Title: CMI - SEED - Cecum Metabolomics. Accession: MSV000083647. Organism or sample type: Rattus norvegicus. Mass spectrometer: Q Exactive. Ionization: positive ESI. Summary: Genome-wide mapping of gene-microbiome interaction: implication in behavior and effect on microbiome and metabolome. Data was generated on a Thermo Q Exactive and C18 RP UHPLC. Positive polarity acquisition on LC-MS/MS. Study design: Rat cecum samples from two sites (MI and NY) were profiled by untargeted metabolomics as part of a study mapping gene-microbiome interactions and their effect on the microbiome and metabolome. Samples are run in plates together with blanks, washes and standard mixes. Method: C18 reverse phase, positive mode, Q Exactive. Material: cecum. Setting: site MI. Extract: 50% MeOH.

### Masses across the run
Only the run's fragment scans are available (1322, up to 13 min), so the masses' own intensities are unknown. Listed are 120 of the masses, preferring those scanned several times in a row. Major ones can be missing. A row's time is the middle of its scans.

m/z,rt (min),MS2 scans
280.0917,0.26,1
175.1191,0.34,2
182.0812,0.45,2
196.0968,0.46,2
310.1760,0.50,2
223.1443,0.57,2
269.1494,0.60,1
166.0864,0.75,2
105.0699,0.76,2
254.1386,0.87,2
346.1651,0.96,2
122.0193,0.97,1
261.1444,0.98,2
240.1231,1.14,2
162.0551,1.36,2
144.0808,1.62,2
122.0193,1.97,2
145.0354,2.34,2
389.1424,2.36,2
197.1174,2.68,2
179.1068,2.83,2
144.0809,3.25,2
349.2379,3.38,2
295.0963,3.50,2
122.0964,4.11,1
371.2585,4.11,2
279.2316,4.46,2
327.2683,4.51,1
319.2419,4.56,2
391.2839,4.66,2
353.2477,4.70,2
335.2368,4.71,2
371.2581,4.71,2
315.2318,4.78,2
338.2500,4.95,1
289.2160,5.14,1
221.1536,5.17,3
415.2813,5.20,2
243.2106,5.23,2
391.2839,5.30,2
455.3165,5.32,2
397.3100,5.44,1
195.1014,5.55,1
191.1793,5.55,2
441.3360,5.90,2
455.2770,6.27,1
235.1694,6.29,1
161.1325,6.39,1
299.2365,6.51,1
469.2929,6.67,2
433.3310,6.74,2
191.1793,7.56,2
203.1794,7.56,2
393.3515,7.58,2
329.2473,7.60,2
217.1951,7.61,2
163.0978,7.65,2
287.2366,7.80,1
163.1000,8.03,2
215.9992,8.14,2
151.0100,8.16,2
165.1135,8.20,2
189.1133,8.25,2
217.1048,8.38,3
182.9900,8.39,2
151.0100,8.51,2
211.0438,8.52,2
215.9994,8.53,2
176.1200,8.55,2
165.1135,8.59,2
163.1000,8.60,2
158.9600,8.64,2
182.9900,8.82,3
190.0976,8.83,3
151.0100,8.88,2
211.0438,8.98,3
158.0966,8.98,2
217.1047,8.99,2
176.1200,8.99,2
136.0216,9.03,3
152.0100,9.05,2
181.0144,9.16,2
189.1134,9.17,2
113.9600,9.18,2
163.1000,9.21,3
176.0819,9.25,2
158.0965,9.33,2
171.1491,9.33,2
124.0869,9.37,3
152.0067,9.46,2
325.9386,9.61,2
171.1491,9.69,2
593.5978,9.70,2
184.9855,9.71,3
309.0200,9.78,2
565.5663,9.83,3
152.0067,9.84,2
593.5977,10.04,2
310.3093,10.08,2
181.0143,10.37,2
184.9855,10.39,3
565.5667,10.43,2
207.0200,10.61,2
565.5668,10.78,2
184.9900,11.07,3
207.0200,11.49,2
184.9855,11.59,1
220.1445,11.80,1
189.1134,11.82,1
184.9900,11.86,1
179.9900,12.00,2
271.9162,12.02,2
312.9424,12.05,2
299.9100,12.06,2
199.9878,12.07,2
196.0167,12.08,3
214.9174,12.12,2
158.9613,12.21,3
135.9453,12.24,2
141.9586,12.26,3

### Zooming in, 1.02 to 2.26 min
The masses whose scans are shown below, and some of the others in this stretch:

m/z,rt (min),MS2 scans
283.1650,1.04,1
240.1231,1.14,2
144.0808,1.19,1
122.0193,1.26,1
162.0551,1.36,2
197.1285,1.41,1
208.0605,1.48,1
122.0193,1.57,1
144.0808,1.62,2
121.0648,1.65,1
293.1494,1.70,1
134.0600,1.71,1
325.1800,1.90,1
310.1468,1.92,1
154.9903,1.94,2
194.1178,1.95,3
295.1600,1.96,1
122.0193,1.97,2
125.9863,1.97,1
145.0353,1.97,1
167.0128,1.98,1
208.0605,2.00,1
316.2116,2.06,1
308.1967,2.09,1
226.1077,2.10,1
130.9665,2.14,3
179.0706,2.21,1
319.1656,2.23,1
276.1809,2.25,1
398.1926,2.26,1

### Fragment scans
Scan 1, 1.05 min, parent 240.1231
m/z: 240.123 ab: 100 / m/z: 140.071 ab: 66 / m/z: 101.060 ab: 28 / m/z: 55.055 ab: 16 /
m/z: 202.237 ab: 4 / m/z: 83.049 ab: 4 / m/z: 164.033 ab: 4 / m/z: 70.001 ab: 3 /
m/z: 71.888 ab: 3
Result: The ion is C12H18NO4+.
Peak assignments: 55.055 C4H7+ (C8H11NO4 lost) | 83.049 C5H7O+ (C7H11NO3 lost) | 101.060 C5H9O2+ (C7H9NO2 lost) | 140.071 C7H10NO2+ (C5H8O2 lost) | 240.123 C12H18NO4+ precursor
Candidates for C12H17NO4 [M+H]+, with the chance of each: CCc1c(O)c(=O)ccn1CCCCC(=O)O (in silico), p=0.17 | none of these, p=0.83

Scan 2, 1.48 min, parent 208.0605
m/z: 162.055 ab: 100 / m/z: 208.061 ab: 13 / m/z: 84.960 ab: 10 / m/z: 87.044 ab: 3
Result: Ion C10H10NO4+, likely [M+H]+ of C10H9NO4; structure open.
Peak assignments: 162.055 C9H8NO2+ (CH2O2 lost) | 208.061 C10H10NO4+ precursor

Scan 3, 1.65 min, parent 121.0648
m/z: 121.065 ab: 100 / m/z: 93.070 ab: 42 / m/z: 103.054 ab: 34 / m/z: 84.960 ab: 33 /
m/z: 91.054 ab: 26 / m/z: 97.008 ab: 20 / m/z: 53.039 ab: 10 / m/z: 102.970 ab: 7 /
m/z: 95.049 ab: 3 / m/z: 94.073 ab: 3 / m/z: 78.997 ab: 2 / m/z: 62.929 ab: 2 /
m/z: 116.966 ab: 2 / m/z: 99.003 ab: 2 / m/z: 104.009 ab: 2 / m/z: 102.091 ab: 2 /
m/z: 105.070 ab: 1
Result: The ion is C8H9O+.
Peak assignments: 53.039 C4H5+ (C4H4O lost) | 91.054 C7H7+ (CH2O lost) | 93.070 C7H9+ (CO lost) | 95.049 C6H7O+ (C2H2 lost) | 103.054 C8H7+ (H2O lost) | 121.065 C8H9O+ precursor

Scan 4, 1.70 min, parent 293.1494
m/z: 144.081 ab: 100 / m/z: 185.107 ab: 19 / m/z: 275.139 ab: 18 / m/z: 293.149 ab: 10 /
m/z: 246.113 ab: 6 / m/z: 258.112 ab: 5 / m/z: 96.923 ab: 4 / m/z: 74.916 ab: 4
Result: Ion C15H21N2O4+, likely [M+H]+ of C15H20N2O4; structure open.
Peak assignments: 144.081 C10H10N+ (C5H11NO4 lost) | 185.107 C12H13N2+ (C3H8O4 lost) | 246.113 C14H16NO3+ (CH5NO lost) | 258.112 C15H16NO3+ (H2O + NH3 lost) | 275.139 C15H19N2O3+ (H2O lost) | 293.149 C15H21N2O4+ precursor
Candidates for C15H20N2O4 [M+H]+, with the chance of each: 2-[2-(1H-indol-3-yl)ethylamino]oxane-3,4,5-triol, OC1COC(NCCc2c[nH]c3ccccc23)C(O)C1O, p=0.08 | OCC(O)C(O)C(O)C1NCCc2c1[nH]c1ccccc21 (in silico), p=0.08 | none of these, p=0.84

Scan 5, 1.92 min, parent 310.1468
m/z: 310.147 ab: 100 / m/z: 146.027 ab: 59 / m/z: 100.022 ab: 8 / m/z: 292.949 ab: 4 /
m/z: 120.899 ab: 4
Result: Best ion formula, uncertain: C16H24NO3S+.
Peak assignments: 100.022 C4H6NS+ | 146.027 C5H8NO2S+ (C11H16O lost) | 310.147 C16H24NO3S+ precursor
Candidates for C16H23NO3S [M+H]+, with the chance of each: CCC(C)(C)c1ccc(OCC2NC(C(=O)O)CS2)cc1, p=0.27 | Cc1ccc(C(C)(C)C)c(OCC2NC(C(=O)O)CS2)c1, p=0.04 | none of these, p=0.69

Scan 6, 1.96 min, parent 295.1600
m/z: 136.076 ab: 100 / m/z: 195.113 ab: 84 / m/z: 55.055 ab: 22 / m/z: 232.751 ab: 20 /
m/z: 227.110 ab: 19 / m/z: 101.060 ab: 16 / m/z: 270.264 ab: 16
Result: Fragments with one fitting formula: 136.076 C8H10NO+, 55.055 C4H7+. No confident formula. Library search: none.

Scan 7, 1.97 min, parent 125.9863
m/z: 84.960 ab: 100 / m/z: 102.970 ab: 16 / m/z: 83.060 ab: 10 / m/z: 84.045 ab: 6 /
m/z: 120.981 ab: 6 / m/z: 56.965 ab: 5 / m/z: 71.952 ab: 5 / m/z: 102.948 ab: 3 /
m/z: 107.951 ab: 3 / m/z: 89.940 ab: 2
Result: Likely calcium adduct ion: CaC3H4NO2+.

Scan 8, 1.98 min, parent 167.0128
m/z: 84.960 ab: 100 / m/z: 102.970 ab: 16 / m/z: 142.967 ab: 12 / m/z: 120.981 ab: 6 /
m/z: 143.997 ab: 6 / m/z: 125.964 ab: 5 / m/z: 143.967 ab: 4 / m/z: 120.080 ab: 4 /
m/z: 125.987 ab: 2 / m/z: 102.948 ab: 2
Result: Likely inorganic or metal-containing ion.

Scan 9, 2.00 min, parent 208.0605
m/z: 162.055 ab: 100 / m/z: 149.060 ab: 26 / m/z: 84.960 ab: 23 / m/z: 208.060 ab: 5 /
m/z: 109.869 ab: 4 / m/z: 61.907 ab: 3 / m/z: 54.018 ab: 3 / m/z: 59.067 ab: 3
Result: Ion C10H10NO4+, likely [M+H]+ of C10H9NO4; structure open.
Peak assignments: 149.060 C9H9O2+ (CHNO2 lost) | 162.055 C9H8NO2+ (CH2O2 lost) | 208.060 C10H10NO4+ precursor

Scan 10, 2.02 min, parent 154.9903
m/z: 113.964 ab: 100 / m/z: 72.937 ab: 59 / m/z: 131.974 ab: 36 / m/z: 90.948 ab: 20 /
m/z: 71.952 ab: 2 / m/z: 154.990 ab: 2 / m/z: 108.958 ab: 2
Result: Likely inorganic or metal-containing ion.

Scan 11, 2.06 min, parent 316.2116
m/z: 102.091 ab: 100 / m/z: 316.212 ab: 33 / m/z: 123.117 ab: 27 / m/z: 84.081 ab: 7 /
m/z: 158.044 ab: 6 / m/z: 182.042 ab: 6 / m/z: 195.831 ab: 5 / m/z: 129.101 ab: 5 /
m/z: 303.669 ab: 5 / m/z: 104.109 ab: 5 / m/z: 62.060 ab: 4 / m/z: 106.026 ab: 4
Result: Ion C16H30NO5+, likely [M+H]+ of C16H29NO5; structure open.
Peak assignments: 84.081 C5H10N+ | 102.091 C5H12NO+ | 123.117 C9H15+ (C7H15NO5 lost) | 158.044 C6H8NO4+ (C10H22O lost) | 316.212 C16H30NO5+ precursor
Candidates for C16H29NO5 [M+H]+, with the chance of each: COC(=O)CCC(=O)OCCN1C(C)(C)CC(O)CC1(C)C, p=0.11 | CC1(C)CC(OC(=O)CCCC(=O)O)CC(C)(C)N1CCO (in silico), p=0.03 | COC(=O)CCC(=O)OC1CC(C)(C)N(CCO)C(C)(C)C1 (in silico), p=0.03 | none of these, p=0.83

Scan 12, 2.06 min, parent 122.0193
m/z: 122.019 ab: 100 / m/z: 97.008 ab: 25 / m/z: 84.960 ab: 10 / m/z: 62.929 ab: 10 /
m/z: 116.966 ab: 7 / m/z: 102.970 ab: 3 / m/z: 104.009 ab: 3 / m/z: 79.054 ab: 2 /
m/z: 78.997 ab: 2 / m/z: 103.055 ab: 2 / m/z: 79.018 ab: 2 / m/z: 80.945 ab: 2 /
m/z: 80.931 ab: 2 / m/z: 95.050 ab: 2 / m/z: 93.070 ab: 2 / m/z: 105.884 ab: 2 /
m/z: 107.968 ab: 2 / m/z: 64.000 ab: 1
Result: Losses from the precursor: H2O to 104.009. No confident formula. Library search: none.

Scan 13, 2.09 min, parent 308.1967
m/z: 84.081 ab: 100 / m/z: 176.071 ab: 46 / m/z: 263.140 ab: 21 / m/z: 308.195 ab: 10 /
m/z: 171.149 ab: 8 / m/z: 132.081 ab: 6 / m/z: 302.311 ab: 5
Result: The ion is C16H26N3O3+.
Peak assignments: 84.081 C5H10N+ | 132.081 C9H10N+ (C7H16N2O3 lost) | 171.149 C9H19N2O+ (C7H7NO2 lost) | 176.071 C10H10NO2+ (C6H16N2O lost) | 263.140 C14H19N2O3+ (C2H7N lost) | 308.195 C16H26N3O3+ precursor

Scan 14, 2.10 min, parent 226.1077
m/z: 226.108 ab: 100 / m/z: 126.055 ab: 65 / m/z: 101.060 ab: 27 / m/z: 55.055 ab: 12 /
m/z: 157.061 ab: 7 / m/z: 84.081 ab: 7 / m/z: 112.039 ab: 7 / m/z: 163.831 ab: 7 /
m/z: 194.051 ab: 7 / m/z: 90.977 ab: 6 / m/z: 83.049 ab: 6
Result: Best ion formula, uncertain: C11H16NO4+.
Peak assignments: 55.055 C4H7+ (C7H9NO4 lost) | 83.049 C5H7O+ (C6H9NO3 lost) | 84.081 C5H10N+ (C6H6O4 lost) | 101.060 C5H9O2+ (C6H7NO2 lost) | 112.039 C5H6NO2+ (C6H10O2 lost) | 126.055 C6H8NO2+ (C5H8O2 lost) | 226.108 C11H16NO4+ precursor
Candidates for C11H15NO4 [M+H]+, with the chance of each: 5-(3-hydroxy-2-methyl-4-oxo-1-pyridinyl)pentanoic acid, Cc1c(O)c(=O)ccn1CCCCC(=O)O, p=0.35 | none of these, p=0.65

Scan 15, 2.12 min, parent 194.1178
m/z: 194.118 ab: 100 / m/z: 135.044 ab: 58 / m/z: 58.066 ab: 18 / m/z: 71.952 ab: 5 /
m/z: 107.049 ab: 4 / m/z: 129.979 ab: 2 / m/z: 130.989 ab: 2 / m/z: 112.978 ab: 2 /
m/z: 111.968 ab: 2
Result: [M]+ of C11H16NO2; best candidate, uncertain: (4-carboxyphenyl)methyl-trimethylazanium, C[N+](C)(C)Cc1ccc(C(=O)O)cc1.
Peak assignments: 58.066 C3H8N+ (C8H8O2 lost) | 107.049 C7H7O+ (C4H9NO lost) | 135.044 C8H7O2+ (C3H9N lost) | 194.118 C11H16NO2+ precursor
Candidates for C11H16NO2 [M]+, with the chance of each: (4-carboxyphenyl)methyl-trimethylazanium, C[N+](C)(C)Cc1ccc(C(=O)O)cc1, p=0.58 | (3-carboxyphenyl)methyl-trimethylazanium, C[N+](C)(C)Cc1cccc(C(=O)O)c1, p=0.06 | none of these, p=0.36

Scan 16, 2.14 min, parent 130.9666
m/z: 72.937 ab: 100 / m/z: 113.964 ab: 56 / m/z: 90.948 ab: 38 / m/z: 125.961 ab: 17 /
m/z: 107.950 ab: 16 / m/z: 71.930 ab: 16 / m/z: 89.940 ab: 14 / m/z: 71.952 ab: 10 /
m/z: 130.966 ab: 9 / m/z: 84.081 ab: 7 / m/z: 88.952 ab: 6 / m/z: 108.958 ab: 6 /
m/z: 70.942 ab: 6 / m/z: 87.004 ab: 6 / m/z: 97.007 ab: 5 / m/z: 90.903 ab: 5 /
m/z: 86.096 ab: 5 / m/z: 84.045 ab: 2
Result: Likely inorganic or metal-containing ion.

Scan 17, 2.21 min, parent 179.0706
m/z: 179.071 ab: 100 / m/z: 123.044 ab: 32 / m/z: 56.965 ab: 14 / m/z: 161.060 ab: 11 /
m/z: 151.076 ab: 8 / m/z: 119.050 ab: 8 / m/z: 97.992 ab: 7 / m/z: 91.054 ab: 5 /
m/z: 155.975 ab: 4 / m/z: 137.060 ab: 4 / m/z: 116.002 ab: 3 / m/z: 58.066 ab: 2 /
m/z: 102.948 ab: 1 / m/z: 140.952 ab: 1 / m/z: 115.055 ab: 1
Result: Ion C10H11O3+, likely [M+H]+ of C10H10O3; structure open.
Peak assignments: 91.054 C7H7+ (C3H4O3 lost) | 115.055 C9H7+ (CH2O2 + H2O lost) | 119.050 C8H7O+ (C2H4O2 lost) | 123.044 C7H7O2+ (C3H4O lost) | 137.060 C8H9O2+ (C2H2O lost) | 151.076 C9H11O2+ (CO lost) | 161.060 C10H9O2+ (H2O lost) | 179.071 C10H11O3+ precursor
Candidates for C10H10O3 [M+H]+, with the chance of each: 5,6-dihydroxy-2-methyl-2,3-dihydroinden-1-one, CC1Cc2cc(O)c(O)cc2C1=O, p=0.17 | 3-(3,4-dihydroxyphenyl)-2-methylprop-2-enal, CC(C=O)=Cc1ccc(O)c(O)c1, p=0.04 | 6,7-dihydroxy-3,4-dihydro-2H-naphthalen-1-one, O=C1CCCc2cc(O)c(O)cc21, p=0.03 | none of these, p=0.76

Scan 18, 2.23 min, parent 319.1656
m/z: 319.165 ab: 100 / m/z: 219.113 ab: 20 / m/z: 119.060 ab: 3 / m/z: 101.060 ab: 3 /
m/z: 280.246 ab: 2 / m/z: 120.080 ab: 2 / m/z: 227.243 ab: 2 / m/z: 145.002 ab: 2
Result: Best ion formula, uncertain: C17H23N2O4+. This scan alone may not settle the call.
Peak assignments: 101.060 C5H9O2+ | 119.060 C7H7N2+ | 120.080 C8H10N+ (C9H13NO4 lost) | 219.113 C12H15N2O2+ (C5H8O2 lost) | 319.165 C17H23N2O4+ precursor

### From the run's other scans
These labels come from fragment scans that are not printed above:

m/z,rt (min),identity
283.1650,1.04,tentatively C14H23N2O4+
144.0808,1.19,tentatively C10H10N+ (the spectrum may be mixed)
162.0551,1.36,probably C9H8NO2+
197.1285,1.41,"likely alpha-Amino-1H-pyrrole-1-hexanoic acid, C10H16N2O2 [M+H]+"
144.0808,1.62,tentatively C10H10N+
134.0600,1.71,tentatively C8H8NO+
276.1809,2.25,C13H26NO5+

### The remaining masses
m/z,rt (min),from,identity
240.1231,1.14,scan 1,C12H18NO4+
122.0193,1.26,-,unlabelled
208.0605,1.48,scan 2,probably C10H9NO4 [M+H]+
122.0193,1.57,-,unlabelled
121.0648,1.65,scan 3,C8H9O+
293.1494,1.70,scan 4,probably C15H20N2O4 [M+H]+
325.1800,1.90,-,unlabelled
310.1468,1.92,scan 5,tentatively C16H24NO3S+
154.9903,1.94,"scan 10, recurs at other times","probably an inorganic or metal-containing ion (perhaps background, or a peak's tail)"
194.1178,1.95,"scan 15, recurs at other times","tentatively (4-carboxyphenyl)methyl-trimethylazanium, C11H16NO2 [M]+, usually a lab contaminant (perhaps background, or a peak's tail)"
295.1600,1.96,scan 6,unlabelled
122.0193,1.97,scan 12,unlabelled
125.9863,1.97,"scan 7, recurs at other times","probably a calcium adduct ion (perhaps background, or a peak's tail)"
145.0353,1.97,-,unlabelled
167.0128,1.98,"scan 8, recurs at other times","probably an inorganic or metal-containing ion (perhaps background, or a peak's tail)"
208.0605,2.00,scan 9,probably C10H9NO4 [M+H]+
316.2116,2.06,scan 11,probably C16H29NO5 [M+H]+
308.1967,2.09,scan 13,C16H26N3O3+
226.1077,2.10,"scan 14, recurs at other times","tentatively C11H16NO4+ (perhaps background, or a peak's tail)"
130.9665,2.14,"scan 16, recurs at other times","probably an inorganic or metal-containing ion (perhaps background, or a peak's tail)"
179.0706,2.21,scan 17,probably C10H10O3 [M+H]+
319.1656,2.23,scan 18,tentatively C17H23N2O4+
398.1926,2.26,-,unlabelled